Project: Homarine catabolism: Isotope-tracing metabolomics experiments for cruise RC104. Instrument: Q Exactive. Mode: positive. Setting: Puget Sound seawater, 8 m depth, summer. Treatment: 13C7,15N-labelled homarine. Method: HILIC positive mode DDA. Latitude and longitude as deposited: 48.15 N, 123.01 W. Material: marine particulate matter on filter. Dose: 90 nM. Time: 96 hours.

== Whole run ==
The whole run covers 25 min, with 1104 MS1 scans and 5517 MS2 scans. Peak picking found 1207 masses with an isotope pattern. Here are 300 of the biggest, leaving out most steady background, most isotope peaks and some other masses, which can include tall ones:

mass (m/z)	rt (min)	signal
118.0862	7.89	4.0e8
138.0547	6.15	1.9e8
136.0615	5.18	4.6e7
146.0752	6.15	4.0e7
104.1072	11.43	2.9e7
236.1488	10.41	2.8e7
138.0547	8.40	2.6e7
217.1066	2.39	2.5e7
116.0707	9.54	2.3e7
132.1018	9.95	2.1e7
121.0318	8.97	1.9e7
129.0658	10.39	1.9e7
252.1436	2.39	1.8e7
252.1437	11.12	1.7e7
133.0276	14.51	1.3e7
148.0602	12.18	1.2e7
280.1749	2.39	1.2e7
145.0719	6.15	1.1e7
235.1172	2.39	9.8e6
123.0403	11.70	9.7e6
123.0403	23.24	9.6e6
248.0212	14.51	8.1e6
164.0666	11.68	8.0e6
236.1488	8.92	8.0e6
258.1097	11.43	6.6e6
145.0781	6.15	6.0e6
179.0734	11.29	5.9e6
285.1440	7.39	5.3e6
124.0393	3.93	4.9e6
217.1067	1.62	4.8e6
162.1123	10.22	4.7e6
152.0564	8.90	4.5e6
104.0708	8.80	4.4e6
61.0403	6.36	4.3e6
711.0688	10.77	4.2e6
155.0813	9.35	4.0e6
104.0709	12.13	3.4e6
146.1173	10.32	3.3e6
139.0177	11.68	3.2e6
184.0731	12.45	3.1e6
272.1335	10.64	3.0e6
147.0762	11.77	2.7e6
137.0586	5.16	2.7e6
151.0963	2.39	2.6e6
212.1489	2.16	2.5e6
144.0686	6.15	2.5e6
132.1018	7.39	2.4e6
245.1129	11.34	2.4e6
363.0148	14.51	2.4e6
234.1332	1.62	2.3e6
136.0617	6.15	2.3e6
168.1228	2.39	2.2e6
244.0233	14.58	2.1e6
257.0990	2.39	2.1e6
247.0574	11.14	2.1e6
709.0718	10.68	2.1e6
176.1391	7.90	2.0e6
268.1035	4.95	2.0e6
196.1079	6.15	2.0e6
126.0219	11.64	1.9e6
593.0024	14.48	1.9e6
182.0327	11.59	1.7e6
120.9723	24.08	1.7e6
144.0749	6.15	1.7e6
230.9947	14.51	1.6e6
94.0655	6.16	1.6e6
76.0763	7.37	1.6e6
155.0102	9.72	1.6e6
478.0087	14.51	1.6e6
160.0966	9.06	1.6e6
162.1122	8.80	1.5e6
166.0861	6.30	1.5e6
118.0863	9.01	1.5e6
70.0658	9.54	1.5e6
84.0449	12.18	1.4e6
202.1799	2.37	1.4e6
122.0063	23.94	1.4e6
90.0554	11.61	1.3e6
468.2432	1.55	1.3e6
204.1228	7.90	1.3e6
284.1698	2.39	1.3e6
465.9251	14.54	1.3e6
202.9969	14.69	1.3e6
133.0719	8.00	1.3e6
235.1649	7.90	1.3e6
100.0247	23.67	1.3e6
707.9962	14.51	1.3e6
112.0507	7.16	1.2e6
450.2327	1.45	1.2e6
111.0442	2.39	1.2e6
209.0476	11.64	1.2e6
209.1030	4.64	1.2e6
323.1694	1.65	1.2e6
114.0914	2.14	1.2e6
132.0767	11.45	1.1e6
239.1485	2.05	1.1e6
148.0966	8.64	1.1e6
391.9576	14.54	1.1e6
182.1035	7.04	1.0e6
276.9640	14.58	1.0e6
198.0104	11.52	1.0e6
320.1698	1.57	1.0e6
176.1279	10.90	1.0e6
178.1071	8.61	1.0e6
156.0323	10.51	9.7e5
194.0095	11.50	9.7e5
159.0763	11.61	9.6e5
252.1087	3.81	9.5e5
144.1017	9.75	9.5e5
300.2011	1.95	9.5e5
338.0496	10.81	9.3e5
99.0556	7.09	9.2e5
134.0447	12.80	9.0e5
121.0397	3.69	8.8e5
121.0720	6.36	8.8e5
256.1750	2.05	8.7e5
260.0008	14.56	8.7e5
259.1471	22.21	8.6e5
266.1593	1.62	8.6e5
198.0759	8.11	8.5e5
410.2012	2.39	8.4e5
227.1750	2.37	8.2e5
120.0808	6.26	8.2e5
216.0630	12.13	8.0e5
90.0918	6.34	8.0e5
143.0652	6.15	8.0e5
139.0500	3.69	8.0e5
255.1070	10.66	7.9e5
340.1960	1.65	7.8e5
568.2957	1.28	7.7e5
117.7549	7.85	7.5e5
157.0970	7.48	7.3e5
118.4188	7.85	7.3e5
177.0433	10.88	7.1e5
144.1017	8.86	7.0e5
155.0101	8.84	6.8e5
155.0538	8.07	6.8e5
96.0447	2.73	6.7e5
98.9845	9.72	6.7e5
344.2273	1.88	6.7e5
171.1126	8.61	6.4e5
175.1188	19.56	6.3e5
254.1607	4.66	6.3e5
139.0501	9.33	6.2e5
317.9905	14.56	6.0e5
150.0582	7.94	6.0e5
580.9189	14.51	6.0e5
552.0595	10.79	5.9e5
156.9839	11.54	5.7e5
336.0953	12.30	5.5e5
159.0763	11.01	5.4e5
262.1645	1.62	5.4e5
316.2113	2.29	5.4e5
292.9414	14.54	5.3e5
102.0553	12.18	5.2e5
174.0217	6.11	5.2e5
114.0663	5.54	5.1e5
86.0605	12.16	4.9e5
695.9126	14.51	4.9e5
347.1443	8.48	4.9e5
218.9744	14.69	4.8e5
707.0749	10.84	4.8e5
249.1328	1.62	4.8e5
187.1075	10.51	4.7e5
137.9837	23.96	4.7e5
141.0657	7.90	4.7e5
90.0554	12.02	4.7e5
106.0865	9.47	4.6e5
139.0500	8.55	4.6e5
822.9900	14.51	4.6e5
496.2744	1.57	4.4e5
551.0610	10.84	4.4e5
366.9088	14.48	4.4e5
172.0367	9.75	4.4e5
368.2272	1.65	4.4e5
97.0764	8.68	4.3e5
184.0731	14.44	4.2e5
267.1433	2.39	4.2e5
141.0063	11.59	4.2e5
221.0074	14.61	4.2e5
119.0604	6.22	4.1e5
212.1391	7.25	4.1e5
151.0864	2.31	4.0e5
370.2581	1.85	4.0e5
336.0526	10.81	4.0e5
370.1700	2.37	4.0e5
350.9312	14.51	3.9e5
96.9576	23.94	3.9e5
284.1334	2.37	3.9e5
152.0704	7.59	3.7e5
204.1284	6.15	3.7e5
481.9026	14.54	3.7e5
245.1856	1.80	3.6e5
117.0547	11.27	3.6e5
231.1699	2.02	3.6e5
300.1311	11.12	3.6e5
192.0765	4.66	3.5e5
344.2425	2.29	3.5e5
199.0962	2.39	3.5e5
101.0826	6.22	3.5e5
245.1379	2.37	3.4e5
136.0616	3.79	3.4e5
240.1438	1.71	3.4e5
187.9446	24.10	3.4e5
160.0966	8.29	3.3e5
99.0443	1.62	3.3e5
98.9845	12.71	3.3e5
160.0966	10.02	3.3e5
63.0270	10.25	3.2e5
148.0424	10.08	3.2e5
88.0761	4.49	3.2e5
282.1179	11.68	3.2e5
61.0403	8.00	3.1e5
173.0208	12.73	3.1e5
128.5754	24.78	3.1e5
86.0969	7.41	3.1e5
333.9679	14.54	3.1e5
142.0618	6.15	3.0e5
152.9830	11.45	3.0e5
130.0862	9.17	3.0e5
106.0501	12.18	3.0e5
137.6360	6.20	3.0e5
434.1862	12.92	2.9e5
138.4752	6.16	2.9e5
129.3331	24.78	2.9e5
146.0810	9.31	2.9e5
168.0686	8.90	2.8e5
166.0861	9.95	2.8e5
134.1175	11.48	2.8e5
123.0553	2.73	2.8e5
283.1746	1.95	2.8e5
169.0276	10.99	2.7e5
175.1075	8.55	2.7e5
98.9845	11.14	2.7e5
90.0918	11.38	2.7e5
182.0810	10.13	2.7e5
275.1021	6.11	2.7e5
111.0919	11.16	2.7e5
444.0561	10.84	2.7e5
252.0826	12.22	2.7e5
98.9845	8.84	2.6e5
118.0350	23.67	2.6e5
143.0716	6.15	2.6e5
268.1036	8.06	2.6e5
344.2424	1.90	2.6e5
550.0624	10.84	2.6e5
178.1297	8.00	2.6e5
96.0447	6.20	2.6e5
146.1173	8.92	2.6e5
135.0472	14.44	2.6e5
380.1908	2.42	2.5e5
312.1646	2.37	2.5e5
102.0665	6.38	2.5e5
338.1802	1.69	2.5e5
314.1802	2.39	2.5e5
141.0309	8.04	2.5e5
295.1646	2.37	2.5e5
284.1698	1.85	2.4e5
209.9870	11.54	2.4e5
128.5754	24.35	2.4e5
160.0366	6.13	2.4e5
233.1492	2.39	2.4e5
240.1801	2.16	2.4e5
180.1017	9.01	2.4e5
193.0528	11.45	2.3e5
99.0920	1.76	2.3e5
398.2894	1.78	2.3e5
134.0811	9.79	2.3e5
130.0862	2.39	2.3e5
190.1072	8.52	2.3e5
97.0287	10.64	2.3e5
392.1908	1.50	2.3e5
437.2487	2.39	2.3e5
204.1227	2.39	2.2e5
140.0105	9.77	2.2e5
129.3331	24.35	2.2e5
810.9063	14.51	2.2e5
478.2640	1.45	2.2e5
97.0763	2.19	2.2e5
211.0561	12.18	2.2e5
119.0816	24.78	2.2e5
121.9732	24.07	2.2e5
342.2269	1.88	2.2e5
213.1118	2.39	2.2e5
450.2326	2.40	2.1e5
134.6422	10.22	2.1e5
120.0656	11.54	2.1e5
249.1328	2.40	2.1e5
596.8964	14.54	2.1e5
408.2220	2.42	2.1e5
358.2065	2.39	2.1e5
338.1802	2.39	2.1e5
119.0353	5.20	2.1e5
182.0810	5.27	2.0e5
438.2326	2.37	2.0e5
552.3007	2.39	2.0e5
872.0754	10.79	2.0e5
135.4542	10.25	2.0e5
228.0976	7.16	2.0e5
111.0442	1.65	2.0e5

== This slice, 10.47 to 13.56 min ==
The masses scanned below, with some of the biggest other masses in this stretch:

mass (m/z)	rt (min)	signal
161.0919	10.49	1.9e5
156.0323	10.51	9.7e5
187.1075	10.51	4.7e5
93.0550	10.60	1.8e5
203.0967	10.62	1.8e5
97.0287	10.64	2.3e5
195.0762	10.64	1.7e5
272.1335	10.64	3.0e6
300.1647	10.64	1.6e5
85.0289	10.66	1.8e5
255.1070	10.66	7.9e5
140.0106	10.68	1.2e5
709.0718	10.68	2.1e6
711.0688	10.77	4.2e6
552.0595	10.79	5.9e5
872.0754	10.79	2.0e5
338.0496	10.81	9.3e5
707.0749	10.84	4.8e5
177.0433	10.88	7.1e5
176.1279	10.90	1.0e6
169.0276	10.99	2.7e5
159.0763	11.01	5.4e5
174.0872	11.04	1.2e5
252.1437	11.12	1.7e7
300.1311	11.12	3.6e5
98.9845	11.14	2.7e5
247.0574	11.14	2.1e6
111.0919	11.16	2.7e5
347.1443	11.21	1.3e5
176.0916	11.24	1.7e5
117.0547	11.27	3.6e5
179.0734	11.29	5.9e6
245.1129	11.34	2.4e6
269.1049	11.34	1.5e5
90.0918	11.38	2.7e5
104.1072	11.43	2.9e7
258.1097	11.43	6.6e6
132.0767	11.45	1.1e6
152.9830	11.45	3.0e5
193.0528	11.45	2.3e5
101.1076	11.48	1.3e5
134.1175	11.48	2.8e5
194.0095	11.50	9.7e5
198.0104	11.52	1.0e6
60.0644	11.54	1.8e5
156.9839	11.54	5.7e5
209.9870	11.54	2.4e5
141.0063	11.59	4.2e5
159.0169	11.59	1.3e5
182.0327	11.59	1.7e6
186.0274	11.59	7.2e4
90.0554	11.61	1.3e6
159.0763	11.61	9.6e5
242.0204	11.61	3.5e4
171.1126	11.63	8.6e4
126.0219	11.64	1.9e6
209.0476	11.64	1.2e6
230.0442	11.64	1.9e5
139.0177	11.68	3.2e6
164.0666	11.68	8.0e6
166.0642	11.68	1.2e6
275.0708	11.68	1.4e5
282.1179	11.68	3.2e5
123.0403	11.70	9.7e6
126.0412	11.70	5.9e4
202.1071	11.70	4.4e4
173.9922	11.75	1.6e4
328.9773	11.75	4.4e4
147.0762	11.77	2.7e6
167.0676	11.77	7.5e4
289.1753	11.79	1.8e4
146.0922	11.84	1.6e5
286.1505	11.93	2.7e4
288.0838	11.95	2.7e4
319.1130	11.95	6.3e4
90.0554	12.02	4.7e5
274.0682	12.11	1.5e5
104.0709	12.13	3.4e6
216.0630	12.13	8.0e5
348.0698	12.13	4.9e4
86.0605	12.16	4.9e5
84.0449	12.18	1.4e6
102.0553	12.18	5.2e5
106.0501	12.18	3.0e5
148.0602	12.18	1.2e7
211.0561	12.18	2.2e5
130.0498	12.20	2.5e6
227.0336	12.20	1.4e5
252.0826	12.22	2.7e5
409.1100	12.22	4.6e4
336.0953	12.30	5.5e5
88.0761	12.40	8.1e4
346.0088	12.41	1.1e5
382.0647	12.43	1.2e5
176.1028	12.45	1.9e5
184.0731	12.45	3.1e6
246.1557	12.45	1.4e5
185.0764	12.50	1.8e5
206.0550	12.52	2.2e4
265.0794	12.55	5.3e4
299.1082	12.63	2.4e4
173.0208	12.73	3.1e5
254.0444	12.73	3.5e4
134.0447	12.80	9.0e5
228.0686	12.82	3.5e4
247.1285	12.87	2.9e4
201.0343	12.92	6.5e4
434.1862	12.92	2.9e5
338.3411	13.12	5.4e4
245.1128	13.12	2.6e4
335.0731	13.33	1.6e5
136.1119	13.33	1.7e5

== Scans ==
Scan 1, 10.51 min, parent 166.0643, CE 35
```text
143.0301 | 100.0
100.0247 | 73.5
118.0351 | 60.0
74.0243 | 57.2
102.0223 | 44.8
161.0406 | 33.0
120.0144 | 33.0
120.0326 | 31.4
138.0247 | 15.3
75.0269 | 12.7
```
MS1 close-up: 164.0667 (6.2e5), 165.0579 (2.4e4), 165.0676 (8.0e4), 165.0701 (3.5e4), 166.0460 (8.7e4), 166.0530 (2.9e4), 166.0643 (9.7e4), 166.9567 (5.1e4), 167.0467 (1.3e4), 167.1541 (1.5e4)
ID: By mass alone: 74.0243 C2H4NO2+. The spectrum may be mixed.

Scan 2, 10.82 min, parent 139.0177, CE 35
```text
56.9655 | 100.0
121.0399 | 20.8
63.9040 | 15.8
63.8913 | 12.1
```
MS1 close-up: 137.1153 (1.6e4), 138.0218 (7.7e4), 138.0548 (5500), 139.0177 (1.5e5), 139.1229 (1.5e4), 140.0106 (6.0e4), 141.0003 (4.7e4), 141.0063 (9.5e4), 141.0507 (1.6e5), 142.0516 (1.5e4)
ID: Likely inorganic or metal-containing ion.

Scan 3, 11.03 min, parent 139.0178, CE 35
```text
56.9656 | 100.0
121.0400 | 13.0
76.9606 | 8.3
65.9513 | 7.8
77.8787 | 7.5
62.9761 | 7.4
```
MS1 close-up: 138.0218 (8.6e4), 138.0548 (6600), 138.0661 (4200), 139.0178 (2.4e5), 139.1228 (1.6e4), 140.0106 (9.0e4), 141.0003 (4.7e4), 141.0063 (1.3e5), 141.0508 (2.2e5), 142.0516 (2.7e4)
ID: Likely inorganic or metal-containing ion.

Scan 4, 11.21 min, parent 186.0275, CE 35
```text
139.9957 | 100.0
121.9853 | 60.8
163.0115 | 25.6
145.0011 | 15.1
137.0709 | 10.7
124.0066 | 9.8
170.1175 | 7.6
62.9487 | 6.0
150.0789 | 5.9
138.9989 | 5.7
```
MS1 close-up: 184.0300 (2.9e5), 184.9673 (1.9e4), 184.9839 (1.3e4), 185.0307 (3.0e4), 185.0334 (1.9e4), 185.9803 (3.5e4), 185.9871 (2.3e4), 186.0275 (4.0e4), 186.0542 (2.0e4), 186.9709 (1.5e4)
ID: No annotation. The spectrum may be mixed.

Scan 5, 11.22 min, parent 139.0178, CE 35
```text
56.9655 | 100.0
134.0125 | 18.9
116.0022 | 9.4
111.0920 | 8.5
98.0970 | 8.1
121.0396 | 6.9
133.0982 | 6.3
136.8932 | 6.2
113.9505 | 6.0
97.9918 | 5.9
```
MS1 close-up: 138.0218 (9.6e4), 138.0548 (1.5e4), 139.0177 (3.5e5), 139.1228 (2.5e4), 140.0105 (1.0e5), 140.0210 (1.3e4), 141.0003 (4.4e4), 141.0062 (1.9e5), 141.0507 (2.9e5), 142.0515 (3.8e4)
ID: Reads as calcium adduct ion (CaC4H7N2O+).

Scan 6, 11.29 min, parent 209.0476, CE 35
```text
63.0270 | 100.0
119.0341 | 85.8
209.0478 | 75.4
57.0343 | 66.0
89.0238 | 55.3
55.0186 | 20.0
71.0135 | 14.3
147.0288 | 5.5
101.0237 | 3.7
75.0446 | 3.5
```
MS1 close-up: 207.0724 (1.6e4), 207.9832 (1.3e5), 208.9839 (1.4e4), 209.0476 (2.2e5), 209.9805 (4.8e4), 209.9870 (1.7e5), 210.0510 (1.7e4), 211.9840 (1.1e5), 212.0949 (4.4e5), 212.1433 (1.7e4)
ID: Tentative composition C7H13O5S+.
Assigned peaks:
  209.0478 = C7H13O5S+ (precursor)
  147.0288 = C5H7O5+
  119.0341 = C4H7O4+
  89.0238 = C3H5O3+
  71.0135 = C3H3O2+
  63.0270 = C2H7S+
  57.0343 = C3H5O+
  55.0186 = C3H3O+
Candidates for C7H13O5S [M]+, with the chance of each:
  C[S+](C)CC(C(=O)O)C(O)C(=O)O (in silico), p=0.09
  C[S+](C)CC(O)C(O)C(=O)C(=O)O (in silico), p=0.07
  not listed, p=0.84

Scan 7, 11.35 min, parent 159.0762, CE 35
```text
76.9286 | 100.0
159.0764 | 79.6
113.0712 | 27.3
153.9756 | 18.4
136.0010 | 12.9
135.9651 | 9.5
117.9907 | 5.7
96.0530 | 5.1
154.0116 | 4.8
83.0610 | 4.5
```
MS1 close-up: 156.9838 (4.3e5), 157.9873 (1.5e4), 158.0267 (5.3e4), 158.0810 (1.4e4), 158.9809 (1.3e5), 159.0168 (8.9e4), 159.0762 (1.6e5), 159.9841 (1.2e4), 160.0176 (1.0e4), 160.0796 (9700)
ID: Ion formula C6H11N2O3+; adduct and structure open. This scan alone may not settle the call. Much of the strong signal is not assigned to this ion. The spectrum may be mixed.

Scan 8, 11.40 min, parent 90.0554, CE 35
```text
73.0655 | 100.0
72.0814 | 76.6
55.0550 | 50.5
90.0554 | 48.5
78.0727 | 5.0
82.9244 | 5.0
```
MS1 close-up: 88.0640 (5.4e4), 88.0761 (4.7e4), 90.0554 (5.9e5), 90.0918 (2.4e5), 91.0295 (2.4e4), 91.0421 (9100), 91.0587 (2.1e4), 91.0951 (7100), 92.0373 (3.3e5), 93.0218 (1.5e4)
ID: No confident match or formula.

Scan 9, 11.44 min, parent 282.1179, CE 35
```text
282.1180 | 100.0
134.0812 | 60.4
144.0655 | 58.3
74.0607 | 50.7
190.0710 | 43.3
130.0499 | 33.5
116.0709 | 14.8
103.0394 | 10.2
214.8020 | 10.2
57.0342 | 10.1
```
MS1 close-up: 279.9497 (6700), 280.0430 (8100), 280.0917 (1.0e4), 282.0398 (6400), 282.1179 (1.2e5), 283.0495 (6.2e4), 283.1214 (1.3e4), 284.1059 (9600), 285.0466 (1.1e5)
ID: Tentative composition C10H20NO8+.
Assigned peaks:
  282.1180 = C10H20NO8+ (precursor)
  190.0710 = C7H12NO5+
  144.0655 = C6H10NO3+
  134.0812 = C5H12NO3+
  130.0499 = C5H8NO3+
  116.0709 = C5H10NO2+
  103.0394 = C4H7O3+
  74.0607 = C3H8NO+
  57.0342 = C3H5O+

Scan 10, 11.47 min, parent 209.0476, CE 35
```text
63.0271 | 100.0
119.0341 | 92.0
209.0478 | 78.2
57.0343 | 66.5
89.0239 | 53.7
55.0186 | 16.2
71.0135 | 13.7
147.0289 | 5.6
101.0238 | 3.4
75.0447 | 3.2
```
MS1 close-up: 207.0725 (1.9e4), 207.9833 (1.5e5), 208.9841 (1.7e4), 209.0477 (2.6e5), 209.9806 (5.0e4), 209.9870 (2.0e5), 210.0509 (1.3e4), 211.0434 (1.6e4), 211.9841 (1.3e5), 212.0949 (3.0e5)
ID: Tentative composition C7H13O5S+.
Assigned peaks:
  209.0478 = C7H13O5S+ (precursor)
  147.0289 = C5H7O5+
  119.0341 = C4H7O4+
  89.0239 = C3H5O3+
  71.0135 = C3H3O2+
  63.0271 = C2H7S+
  57.0343 = C3H5O+
  55.0186 = C3H3O+
Candidates for C7H13O5S [M]+, with the chance of each:
  C[S+](C)CC(C(=O)O)C(O)C(=O)O (in silico), p=0.09
  C[S+](C)CC(O)C(O)C(=O)C(=O)O (in silico), p=0.07
  not listed, p=0.84

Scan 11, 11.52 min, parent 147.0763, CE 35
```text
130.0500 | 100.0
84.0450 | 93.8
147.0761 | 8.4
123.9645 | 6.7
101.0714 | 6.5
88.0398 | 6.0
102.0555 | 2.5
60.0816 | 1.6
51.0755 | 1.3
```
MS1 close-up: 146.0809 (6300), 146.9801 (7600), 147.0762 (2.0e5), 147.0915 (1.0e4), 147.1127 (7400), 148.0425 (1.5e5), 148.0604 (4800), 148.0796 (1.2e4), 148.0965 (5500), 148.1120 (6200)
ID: Level 2: Glutamine | C5H10N2O3 | [M+H]+ | N=C(O)CCC(N)C(=O)O. Class: Carboxylic acids and derivatives.
Assigned peaks:
  147.0761 = C5H11N2O3+ (precursor)
  130.0500 = C5H8NO3+
  102.0555 = C4H8NO2+
  101.0714 = C4H9N2O+
  84.0450 = C4H6NO+

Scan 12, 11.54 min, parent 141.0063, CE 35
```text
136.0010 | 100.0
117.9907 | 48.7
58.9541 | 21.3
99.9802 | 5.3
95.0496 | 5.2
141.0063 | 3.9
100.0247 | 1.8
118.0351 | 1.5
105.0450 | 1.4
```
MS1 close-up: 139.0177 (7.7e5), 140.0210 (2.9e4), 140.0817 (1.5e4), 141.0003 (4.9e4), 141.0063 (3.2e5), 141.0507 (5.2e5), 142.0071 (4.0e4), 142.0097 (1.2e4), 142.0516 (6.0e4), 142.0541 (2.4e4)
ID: Reads as magnesium adduct ion (MgC4H6N2Cl+). The spectrum may be mixed.

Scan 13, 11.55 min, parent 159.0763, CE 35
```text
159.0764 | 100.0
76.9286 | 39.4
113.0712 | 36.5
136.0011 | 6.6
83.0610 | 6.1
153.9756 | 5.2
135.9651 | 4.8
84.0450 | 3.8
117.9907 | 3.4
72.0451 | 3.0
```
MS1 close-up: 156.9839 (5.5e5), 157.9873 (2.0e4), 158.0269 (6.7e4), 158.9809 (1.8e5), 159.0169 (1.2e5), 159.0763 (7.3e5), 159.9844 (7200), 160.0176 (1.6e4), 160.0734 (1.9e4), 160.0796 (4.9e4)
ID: Likely 5-hydroxyectoine, CC1=NC(C(=O)O)C(O)CN1 (C6H10N2O3, [M+H]+).

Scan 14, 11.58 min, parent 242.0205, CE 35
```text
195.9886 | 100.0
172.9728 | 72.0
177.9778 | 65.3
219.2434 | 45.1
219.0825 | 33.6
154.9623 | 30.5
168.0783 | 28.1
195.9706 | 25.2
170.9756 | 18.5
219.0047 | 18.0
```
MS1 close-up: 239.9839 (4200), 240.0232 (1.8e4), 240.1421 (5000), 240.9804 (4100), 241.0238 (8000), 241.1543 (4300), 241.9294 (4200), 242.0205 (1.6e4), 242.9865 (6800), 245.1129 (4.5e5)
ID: Likely inorganic or metal-containing ion.

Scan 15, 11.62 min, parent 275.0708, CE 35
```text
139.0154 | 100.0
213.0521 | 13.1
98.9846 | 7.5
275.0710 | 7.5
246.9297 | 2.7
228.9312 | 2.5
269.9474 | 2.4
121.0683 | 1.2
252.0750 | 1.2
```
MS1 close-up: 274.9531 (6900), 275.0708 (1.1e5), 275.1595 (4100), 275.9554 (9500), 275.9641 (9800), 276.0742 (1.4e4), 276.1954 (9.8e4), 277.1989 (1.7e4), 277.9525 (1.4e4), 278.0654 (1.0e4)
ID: Formula candidates: C8H20O6PS+, score 0.24; C13H16NaO3S+, score 0.08.

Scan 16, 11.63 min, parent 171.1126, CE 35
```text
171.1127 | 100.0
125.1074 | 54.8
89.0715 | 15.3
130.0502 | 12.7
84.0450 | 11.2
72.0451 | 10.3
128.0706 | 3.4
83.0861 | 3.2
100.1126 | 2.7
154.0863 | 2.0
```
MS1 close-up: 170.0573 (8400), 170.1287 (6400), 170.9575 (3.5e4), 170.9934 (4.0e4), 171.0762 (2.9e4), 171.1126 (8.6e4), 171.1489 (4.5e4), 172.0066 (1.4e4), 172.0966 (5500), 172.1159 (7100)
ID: C8H15N2O2+; most likely C8H14N2O2 as [M+H]+. No structure assigned. Class: Carboxylic acids and derivatives.
Assigned peaks:
  171.1127 = C8H15N2O2+ (precursor)
  128.0706 = C6H10NO2+
  125.1074 = C7H13N2+
  100.1126 = C6H14N+
  89.0715 = C3H9N2O+
  84.0450 = C4H6NO+
  83.0861 = C6H11+
  72.0451 = C3H6NO+
Candidates for C8H14N2O2 [M+H]+, with the chance of each:
  2-(2-cyanoethylamino)-3-methylbutanoic acid, CC(C)C(NCCC#N)C(=O)O, p=0.07
  CC1=NCCCCC(C(=O)O)N1, p=0.06
  not listed, p=0.87

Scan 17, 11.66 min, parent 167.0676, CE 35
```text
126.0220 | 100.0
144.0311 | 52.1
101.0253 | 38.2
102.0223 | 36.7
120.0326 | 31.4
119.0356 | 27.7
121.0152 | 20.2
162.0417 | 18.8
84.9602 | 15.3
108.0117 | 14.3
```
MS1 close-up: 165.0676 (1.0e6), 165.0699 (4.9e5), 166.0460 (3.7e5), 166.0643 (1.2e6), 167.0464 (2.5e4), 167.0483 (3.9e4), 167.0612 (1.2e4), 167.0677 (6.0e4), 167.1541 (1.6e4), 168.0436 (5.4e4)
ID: By mass alone: 119.0356 C5H3N4+. The spectrum may be mixed.

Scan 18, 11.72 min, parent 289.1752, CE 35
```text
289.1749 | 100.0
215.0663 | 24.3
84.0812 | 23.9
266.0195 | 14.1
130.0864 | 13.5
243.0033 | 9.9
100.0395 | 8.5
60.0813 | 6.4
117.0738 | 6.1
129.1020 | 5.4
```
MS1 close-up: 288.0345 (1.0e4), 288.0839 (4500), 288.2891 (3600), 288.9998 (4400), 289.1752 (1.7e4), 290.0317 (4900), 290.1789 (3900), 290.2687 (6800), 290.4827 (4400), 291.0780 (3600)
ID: By mass alone: 130.0864 C6H12NO2+, 129.1020 C6H13N2O+, 100.0395 C4H6NO2+, 84.0812 C5H10N+, 60.0813 C3H10N+. Commonly read as 84.0812 (lysine or pipecolate immonium), though other structures fit.

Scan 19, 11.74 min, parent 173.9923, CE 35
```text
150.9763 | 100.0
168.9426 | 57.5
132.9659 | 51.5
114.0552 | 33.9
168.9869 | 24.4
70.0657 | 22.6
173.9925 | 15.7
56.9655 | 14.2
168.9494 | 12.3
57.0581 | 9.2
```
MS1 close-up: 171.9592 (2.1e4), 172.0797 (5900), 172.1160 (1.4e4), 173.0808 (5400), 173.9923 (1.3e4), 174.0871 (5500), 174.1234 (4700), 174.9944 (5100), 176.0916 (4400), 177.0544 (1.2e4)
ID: Unknown.

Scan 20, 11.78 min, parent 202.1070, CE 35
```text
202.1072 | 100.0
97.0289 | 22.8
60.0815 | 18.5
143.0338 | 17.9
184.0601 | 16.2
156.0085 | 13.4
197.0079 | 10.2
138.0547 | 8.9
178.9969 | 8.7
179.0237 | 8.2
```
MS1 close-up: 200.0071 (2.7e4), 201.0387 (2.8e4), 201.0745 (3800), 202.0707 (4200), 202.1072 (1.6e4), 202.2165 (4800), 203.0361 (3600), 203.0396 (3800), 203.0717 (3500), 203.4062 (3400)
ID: Tentative composition C9H16NO4+. This spectrum alone may not be enough to confirm it.

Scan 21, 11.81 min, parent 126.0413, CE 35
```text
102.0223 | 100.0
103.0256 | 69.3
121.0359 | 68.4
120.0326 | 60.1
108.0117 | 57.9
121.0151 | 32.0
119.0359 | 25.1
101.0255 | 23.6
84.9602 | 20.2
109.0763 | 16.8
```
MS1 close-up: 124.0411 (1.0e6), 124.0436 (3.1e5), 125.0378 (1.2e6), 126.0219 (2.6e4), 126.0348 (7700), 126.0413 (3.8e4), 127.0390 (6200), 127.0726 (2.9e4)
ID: Not annotated. The spectrum may be mixed.

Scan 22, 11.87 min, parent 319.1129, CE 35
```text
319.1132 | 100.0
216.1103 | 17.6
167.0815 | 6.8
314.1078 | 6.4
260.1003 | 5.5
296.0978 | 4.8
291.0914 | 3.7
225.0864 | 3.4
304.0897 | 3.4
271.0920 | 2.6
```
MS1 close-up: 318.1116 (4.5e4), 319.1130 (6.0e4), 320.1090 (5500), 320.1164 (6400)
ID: Tentative composition C12H19N2O8+.
Assigned peaks:
  319.1132 = C12H19N2O8+ (precursor)
  260.1003 = C10H16N2O6+•
  167.0815 = C8H11N2O2+
Candidates for C12H18N2O8 [M+H]+, with the chance of each:
  COC1=C(NCC(=O)O)C(O)C(O)(CO)CC1=NCC(=O)O (in silico), p=0.15
  COC1=C(NC(=O)O)CC(O)(CO)CC1=NC(CO)C(=O)O, p=0.04
  COC1=C(NC(O)C(=O)O)CC(O)(CO)CC1=NCC(=O)O, p=0.04
  not listed, p=0.77

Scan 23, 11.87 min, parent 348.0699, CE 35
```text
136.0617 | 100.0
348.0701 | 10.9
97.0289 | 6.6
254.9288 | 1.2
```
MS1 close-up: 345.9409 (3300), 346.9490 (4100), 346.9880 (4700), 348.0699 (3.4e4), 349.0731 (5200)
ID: Likely adenosine 5'-monophosphate, Nc1ncnc2c1ncn2C1OC(COP(=O)(O)O)C(O)C1O (C10H14N5O7P, [M+H]+). Class: Purine nucleotides.
Assigned peaks:
  348.0701 = C10H15N5O7P+ (precursor)
  136.0617 = C5H6N5+ protonated adenine
  97.0289 = C5H5O2+
Candidates for C10H14N5O7P [M+H]+, with the chance of each:
  adenosine 5'-monophosphate, Nc1ncnc2c1ncn2C1OC(COP(=O)(O)O)C(O)C1O, p=0.76
  2'-Adenylic acid, Nc1ncnc2c1ncn2C1OC(CO)C(O)C1OP(=O)(O)O, p=0.03
  not listed, p=0.21

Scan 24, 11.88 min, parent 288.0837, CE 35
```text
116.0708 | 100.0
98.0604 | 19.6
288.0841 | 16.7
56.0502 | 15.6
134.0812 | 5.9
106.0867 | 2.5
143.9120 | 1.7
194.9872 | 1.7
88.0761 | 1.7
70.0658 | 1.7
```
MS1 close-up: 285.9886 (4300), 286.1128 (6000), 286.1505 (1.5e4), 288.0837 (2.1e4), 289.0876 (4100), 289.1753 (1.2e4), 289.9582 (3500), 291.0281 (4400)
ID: Formula candidates: C8H19NO8P+, score 0.68; C13H15NNaO5+, score 0.10. If right, neutral C8H18NO8P, [M+H]+. If C8H19NO8P+: assigned product ions: 134.0812 C5H12NO3+, 116.0708 C5H10NO2+, 98.0604 C5H8NO+, 56.0502 C3H6N+.

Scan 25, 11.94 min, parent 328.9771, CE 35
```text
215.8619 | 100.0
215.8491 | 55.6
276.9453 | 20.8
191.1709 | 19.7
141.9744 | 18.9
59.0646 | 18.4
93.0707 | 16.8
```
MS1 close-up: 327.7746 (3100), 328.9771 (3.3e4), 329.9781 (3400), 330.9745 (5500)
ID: Likely inorganic or metal-containing ion.

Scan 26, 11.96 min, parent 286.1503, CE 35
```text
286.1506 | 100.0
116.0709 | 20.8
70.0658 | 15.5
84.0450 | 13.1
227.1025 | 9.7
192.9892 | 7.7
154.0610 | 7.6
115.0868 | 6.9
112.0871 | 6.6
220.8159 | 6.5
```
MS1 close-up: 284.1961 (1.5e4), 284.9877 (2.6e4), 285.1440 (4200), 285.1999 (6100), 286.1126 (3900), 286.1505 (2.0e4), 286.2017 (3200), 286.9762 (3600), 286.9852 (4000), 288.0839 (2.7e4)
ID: Tentative composition C11H20N5O4+. Class: Carboxylic acids and derivatives.
Assigned peaks:
  286.1506 = C11H20N5O4+ (precursor)
  227.1025 = C10H15N2O4+
  154.0610 = C6H8N3O2+
  116.0709 = C5H10NO2+
  115.0868 = C5H11N2O+
  112.0871 = C5H10N3+
  84.0450 = C4H6NO+
  70.0658 = C4H8N+
Candidates for C11H19N5O4 [M+H]+, with the chance of each:
  NC(N)=NCCCC(NC(=O)C1CCC(=O)N1)C(=O)O, p=0.04
  CC1OC(=O)C(CCCNC(=N)N)NC(=O)CNC1=O (in silico), p=0.04
  C=C(NC(C)=O)C(=O)NC(CCCNC(=N)N)C(=O)O (in silico), p=0.03
  not listed, p=0.89

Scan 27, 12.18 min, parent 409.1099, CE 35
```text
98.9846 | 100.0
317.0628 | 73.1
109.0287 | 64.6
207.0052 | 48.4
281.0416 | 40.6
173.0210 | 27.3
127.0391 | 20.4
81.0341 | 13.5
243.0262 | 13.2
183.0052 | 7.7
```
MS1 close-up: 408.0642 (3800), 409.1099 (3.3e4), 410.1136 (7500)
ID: By mass alone: 127.0391 C6H7O3+, 109.0287 C6H5O2+, 81.0341 C5H5O+.

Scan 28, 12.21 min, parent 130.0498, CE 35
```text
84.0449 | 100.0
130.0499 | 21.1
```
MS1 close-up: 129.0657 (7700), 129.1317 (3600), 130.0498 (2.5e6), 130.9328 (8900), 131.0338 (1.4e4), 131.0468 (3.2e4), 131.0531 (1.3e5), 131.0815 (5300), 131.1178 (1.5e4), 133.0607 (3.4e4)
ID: Likely glutamic acid, NC(CCC(=O)O)C(=O)O (C5H9NO4, [M+H-H2O]+). Class: Carboxylic acids and derivatives. Another ion of the same compound would help confirm this.
Assigned peaks:
  130.0499 = C5H8NO3+ (precursor)
  84.0449 = C4H6NO+

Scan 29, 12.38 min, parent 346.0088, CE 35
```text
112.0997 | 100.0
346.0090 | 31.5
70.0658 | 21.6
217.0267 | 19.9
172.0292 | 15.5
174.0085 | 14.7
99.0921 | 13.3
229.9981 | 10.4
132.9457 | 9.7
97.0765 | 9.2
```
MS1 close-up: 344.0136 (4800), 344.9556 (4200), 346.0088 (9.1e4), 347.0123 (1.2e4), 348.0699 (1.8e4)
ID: By mass alone: 99.0921 C5H11N2+, 97.0765 C5H9N2+, 70.0658 C4H8N+. Commonly read as 70.0658 (proline immonium), though other structures fit.

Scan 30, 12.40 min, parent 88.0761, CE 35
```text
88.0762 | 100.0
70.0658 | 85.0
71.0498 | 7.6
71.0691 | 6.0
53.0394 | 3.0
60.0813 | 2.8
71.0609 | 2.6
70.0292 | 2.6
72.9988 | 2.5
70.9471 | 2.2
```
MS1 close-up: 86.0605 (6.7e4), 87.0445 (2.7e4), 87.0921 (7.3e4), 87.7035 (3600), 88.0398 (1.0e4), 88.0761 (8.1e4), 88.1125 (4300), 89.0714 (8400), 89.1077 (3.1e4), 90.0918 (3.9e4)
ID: Mass differences fit H2O to 70.0658. By mass alone: 71.0498 C4H7O+, 70.0658 C4H8N+. Commonly read as 70.0658 (proline immonium), though other structures fit.

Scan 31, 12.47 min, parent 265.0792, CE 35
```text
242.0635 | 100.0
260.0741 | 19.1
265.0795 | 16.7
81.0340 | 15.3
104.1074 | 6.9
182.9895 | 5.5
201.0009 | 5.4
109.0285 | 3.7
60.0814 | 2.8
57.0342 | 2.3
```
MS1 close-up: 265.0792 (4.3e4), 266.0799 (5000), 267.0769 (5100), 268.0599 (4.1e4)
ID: By mass alone: 81.0340 C5H5O+.

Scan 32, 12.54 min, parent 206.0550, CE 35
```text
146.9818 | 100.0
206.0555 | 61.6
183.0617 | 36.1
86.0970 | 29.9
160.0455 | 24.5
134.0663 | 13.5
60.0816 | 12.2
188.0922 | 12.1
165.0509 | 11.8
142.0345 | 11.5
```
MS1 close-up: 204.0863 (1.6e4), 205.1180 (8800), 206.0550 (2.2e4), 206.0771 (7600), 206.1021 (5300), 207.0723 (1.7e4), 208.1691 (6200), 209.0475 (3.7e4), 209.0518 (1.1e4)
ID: Tentatively Phosphocholine, C[N+](C)(C)CCOP(=O)([O-])O or a related isomer (C5H14NO4P, [M+Na]+).
Assigned peaks:
  206.0555 = C5H14NNaO4P+ (precursor)
  146.9818 = C2H5NaO4P+
  86.0970 = C5H12N+
  60.0816 = C3H10N+
Candidates for C5H14NO4P [M+Na]+, with the chance of each:
  Phosphocholine, C[N+](C)(C)CCOP(=O)([O-])O, p=0.48
  not listed, p=0.52

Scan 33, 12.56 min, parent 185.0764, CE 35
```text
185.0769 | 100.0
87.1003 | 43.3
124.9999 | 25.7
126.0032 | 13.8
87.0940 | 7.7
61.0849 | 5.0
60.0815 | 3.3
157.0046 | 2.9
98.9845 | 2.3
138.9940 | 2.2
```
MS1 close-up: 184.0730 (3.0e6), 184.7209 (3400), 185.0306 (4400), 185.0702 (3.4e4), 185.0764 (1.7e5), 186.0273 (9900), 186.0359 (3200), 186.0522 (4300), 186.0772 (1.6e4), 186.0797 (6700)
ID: Ion formula C5H15NO4P+; adduct and structure open. The selected precursor is its M+1 isotope peak.

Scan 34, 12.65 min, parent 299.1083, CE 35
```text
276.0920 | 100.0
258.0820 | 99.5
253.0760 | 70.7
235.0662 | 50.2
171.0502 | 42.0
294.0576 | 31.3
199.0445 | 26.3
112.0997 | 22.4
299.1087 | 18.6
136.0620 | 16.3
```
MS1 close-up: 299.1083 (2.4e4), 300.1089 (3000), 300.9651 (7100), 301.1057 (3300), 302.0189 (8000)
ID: By mass alone: 136.0620 C5H6N5+. Commonly read as 136.0620 (protonated adenine), though other structures fit.

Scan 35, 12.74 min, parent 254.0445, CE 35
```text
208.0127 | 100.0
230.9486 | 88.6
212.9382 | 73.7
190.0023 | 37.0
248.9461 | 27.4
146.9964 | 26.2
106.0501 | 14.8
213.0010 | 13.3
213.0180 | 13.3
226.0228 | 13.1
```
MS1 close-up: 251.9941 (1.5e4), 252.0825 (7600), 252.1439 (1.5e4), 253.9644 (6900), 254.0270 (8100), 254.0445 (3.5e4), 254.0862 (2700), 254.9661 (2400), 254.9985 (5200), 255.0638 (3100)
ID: By mass alone: 106.0501 C3H8NO3+.

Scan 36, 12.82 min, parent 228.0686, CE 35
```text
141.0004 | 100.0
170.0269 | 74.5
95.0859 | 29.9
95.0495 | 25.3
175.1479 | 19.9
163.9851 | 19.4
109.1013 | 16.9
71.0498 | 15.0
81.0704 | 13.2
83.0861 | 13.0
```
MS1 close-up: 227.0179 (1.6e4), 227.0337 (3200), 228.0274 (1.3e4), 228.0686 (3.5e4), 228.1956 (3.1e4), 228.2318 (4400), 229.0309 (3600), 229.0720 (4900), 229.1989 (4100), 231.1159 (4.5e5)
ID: C10H14NO3S+; most likely C10H13NO3S as [M+H]+. No structure assigned. Class: Benzene and substituted derivatives. The spectrum may be mixed.
Assigned peaks:
  170.0269 = C7H8NO2S+
  141.0004 = C6H5O2S+
  109.1013 = C8H13+
  95.0859 = C7H11+
  95.0495 = C6H7O+
  83.0861 = C6H11+
  81.0704 = C6H9+
  71.0498 = C4H7O+
Candidates for C10H13NO3S [M+H]+, with the chance of each:
  N-(3-oxobutyl)benzenesulfonamide, CC(=O)CCNS(=O)(=O)c1ccccc1, p=0.16
  not listed, p=0.84

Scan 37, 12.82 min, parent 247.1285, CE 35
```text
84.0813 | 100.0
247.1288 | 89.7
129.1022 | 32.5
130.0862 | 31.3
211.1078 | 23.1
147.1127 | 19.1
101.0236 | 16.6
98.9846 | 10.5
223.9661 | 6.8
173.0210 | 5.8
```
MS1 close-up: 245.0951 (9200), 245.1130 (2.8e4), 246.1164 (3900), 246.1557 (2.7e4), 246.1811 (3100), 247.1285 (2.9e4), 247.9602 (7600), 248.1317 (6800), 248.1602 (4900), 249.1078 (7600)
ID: [M+H]+ of C10H18N2O5; best candidate, uncertain: 6-amino-2-(3-carboxypropanoylamino)hexanoic acid, NCCCCC(NC(=O)CCC(=O)O)C(=O)O. Class: Carboxylic acids and derivatives.
Assigned peaks:
  247.1288 = C10H19N2O5+ (precursor)
  211.1078 = C10H15N2O3+
  147.1127 = C6H15N2O2+
  130.0862 = C6H12NO2+
  129.1022 = C6H13N2O+
  101.0236 = C4H5O3+
  84.0813 = C5H10N+
Candidates for C10H18N2O5 [M+H]+, with the chance of each:
  6-amino-2-(3-carboxypropanoylamino)hexanoic acid, NCCCCC(NC(=O)CCC(=O)O)C(=O)O, p=0.70
  not listed, p=0.30

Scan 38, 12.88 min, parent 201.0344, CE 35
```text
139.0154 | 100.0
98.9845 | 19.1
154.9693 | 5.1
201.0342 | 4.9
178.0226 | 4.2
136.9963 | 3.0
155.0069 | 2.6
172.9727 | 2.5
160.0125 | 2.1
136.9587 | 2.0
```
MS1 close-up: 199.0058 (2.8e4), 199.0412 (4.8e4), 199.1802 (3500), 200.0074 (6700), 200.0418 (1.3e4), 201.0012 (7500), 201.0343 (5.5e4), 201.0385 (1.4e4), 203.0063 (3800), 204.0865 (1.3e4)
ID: Formula candidates: C5H14O4PS+, score 0.16.

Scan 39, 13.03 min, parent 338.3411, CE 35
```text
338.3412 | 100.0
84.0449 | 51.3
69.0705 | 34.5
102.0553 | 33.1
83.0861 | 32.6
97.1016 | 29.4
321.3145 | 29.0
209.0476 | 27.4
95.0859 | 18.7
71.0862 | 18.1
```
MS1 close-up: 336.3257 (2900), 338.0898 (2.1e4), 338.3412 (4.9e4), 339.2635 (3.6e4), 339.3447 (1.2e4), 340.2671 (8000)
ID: Ion formula C22H44NO+; adduct and structure open. Class: Fatty Acyls.
Assigned peaks:
  338.3412 = C22H44NO+ (precursor)
  97.1016 = C7H13+
  95.0859 = C7H11+
  84.0449 = C4H6NO+
  83.0861 = C6H11+
  71.0862 = C5H11+
  69.0705 = C5H9+

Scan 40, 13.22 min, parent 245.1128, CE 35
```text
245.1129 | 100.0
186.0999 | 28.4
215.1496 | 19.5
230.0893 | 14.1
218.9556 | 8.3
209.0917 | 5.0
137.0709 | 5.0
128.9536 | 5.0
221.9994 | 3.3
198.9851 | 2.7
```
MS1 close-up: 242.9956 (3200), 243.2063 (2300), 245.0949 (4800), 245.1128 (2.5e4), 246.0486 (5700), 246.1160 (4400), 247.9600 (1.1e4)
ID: Ion formula C10H17N2O5+; adduct and structure open. Another ion of the same compound would help confirm this.
Assigned peaks:
  245.1129 = C10H17N2O5+ (precursor)
  230.0893 = C9H14N2O5+•
  209.0917 = C10H13N2O3+
  137.0709 = C7H9N2O+

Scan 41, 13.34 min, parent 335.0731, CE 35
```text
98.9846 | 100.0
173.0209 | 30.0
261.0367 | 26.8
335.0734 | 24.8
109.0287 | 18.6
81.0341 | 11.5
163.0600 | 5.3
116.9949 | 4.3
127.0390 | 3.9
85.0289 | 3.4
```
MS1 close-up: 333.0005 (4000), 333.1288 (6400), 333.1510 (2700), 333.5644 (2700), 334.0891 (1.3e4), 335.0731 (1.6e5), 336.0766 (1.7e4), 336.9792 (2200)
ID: C9H20O11P+; most likely C9H19O11P as [M+H]+. No structure assigned. Class: Glycerophospholipids.
Assigned peaks:
  335.0734 = C9H20O11P+ (precursor)
  261.0367 = C6H14O9P+
  173.0209 = C3H10O6P+
  163.0600 = C6H11O5+
  109.0287 = C6H5O2+
  98.9846 = H4O4P+
  81.0341 = C5H5O+
Candidates for C9H19O11P [M+H]+, with the chance of each:
  Glycerylphosphoinositol, O=P(O)(OCC(O)CO)OC1C(O)C(O)C(O)C(O)C1O, p=0.39
  O=P(O)(OCC(O)CO)OC1OC(CO)C(O)C(O)C1O, p=0.04
  O=P(O)(OC(CO)CO)OC1C(O)C(O)C(O)C(O)C1O (in silico), p=0.03
  not listed, p=0.54

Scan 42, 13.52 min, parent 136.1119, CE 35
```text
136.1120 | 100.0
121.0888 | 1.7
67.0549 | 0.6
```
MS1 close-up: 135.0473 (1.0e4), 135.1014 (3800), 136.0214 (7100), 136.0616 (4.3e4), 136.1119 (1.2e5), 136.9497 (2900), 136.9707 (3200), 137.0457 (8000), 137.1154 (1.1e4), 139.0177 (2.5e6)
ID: Ion formula C9H14N+; adduct and structure open.
Assigned peaks:
  136.1120 = C9H14N+ (precursor)
  121.0888 = C8H11N+•
  67.0549 = C5H7+

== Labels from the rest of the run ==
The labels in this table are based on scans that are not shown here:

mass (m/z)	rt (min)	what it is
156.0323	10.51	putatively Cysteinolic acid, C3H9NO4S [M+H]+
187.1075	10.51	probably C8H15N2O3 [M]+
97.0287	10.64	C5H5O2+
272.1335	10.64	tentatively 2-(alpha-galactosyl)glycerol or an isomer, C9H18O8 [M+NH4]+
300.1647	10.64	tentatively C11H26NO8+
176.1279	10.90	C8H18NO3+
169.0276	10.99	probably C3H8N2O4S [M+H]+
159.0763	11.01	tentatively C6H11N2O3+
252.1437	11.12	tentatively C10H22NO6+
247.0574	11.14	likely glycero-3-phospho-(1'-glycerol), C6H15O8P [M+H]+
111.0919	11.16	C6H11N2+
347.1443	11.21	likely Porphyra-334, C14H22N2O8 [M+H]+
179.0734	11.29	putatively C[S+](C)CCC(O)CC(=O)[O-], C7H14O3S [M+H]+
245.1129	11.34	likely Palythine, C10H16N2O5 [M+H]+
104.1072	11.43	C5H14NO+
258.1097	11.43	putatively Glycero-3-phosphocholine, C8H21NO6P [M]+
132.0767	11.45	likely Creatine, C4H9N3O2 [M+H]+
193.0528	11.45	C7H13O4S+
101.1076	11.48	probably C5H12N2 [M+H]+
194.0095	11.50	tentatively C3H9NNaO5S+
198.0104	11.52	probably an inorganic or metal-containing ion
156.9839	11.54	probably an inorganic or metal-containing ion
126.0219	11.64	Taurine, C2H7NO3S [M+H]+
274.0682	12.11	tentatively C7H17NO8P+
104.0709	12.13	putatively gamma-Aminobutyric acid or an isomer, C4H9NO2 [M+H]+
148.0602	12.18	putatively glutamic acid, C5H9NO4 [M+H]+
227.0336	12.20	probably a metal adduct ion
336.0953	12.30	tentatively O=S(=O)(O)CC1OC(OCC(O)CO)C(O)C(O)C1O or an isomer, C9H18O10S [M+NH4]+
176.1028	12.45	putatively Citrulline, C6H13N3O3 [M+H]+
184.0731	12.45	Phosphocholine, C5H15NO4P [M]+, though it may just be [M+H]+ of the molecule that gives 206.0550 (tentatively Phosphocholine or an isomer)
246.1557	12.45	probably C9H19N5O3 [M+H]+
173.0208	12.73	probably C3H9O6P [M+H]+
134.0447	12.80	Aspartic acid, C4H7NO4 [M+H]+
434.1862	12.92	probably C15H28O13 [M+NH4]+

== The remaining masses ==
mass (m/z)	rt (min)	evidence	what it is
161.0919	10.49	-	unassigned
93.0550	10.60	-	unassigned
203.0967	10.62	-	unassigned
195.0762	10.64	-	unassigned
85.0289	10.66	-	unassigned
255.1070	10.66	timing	probably [M+H]+ of the molecule that gives 272.1335 (tentatively 2-(alpha-galactosyl)glycerol or an isomer)
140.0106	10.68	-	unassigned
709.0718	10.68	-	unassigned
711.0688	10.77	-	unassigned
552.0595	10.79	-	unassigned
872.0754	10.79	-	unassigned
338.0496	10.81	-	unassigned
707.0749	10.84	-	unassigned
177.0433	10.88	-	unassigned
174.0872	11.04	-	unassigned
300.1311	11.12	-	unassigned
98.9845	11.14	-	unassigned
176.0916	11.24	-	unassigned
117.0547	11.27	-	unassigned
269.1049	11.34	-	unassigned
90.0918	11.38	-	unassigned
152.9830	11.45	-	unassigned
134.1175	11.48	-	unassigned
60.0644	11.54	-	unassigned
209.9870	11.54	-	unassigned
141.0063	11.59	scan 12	probably a magnesium adduct ion
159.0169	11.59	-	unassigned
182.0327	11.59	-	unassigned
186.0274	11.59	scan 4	unassigned
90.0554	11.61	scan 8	unassigned
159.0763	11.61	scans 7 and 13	likely 5-hydroxyectoine, C6H10N2O3 [M+H]+
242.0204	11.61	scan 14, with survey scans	probably an isotope peak of 240.0223
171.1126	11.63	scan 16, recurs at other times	probably C8H14N2O2 [M+H]+ (perhaps background, or a peak's tail)
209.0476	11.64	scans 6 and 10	tentatively C7H13O5S+
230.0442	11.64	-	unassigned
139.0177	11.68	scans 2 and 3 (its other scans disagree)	probably an inorganic or metal-containing ion
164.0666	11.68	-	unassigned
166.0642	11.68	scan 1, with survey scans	probably an isotope peak of 164.0666
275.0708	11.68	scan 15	unassigned
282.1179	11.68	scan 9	tentatively C10H20NO8+
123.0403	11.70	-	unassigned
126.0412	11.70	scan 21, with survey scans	probably an isotope peak of 123.0403
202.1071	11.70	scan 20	tentatively C9H16NO4+
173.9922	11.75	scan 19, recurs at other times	unassigned (perhaps background, or a peak's tail)
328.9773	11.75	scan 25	probably an inorganic or metal-containing ion
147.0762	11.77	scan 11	putatively Glutamine, C5H10N2O3 [M+H]+
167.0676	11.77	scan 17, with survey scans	probably an isotope peak of 164.0666
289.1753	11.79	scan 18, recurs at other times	unassigned (perhaps background, or a peak's tail)
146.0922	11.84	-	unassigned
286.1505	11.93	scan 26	tentatively C11H20N5O4+
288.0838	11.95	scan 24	unassigned
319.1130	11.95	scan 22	tentatively C12H19N2O8+
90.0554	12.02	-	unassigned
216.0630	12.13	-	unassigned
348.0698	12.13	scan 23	likely adenosine 5'-monophosphate, C10H14N5O7P [M+H]+
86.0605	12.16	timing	probably [M+H-H2O]+ of the molecule that gives 104.0709 (putatively gamma-Aminobutyric acid or an isomer)
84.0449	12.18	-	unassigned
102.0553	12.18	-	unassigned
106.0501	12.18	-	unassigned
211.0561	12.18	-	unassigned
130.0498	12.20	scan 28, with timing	probably [M+H-H2O]+ of the molecule that gives 148.0602 (putatively glutamic acid)
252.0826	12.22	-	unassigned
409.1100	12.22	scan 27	unassigned
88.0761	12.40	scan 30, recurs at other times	unassigned (perhaps background, or a peak's tail)
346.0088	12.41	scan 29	unassigned
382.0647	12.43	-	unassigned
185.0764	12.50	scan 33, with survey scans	probably an isotope peak of 184.0731
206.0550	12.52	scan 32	tentatively Phosphocholine or an isomer, C5H14NO4P [M+Na]+
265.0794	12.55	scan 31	unassigned
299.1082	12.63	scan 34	unassigned
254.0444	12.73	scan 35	unassigned
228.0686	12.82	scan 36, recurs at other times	probably C10H13NO3S [M+H]+ (the spectrum may be mixed) (perhaps background, or a peak's tail)
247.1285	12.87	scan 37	tentatively 6-amino-2-(3-carboxypropanoylamino)hexanoic acid, C10H18N2O5 [M+H]+
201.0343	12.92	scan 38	unassigned
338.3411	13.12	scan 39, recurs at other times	C22H44NO+ (perhaps background, or a peak's tail)
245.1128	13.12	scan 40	probably C10H17N2O5+
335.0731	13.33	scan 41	probably C9H19O11P [M+H]+
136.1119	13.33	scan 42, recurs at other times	C9H14N+ (perhaps background, or a peak's tail)

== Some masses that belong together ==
- At 10.64 min, 2 masses probably come from one molecule, tentatively 2-(alpha-galactosyl)glycerol or an isomer (C9H18O8): 272.1335 [M+NH4]+ and 255.1070 [M+H]+.
- At 12.13 min, 2 masses probably come from one molecule, putatively gamma-Aminobutyric acid or an isomer (C4H9NO2): 104.0709 [M+H]+ and 86.0605 [M+H-H2O]+.
- At 12.18 min, 2 masses probably come from one molecule, putatively glutamic acid (C5H9NO4): 148.0602 [M+H]+ and 130.0498 [M+H-H2O]+.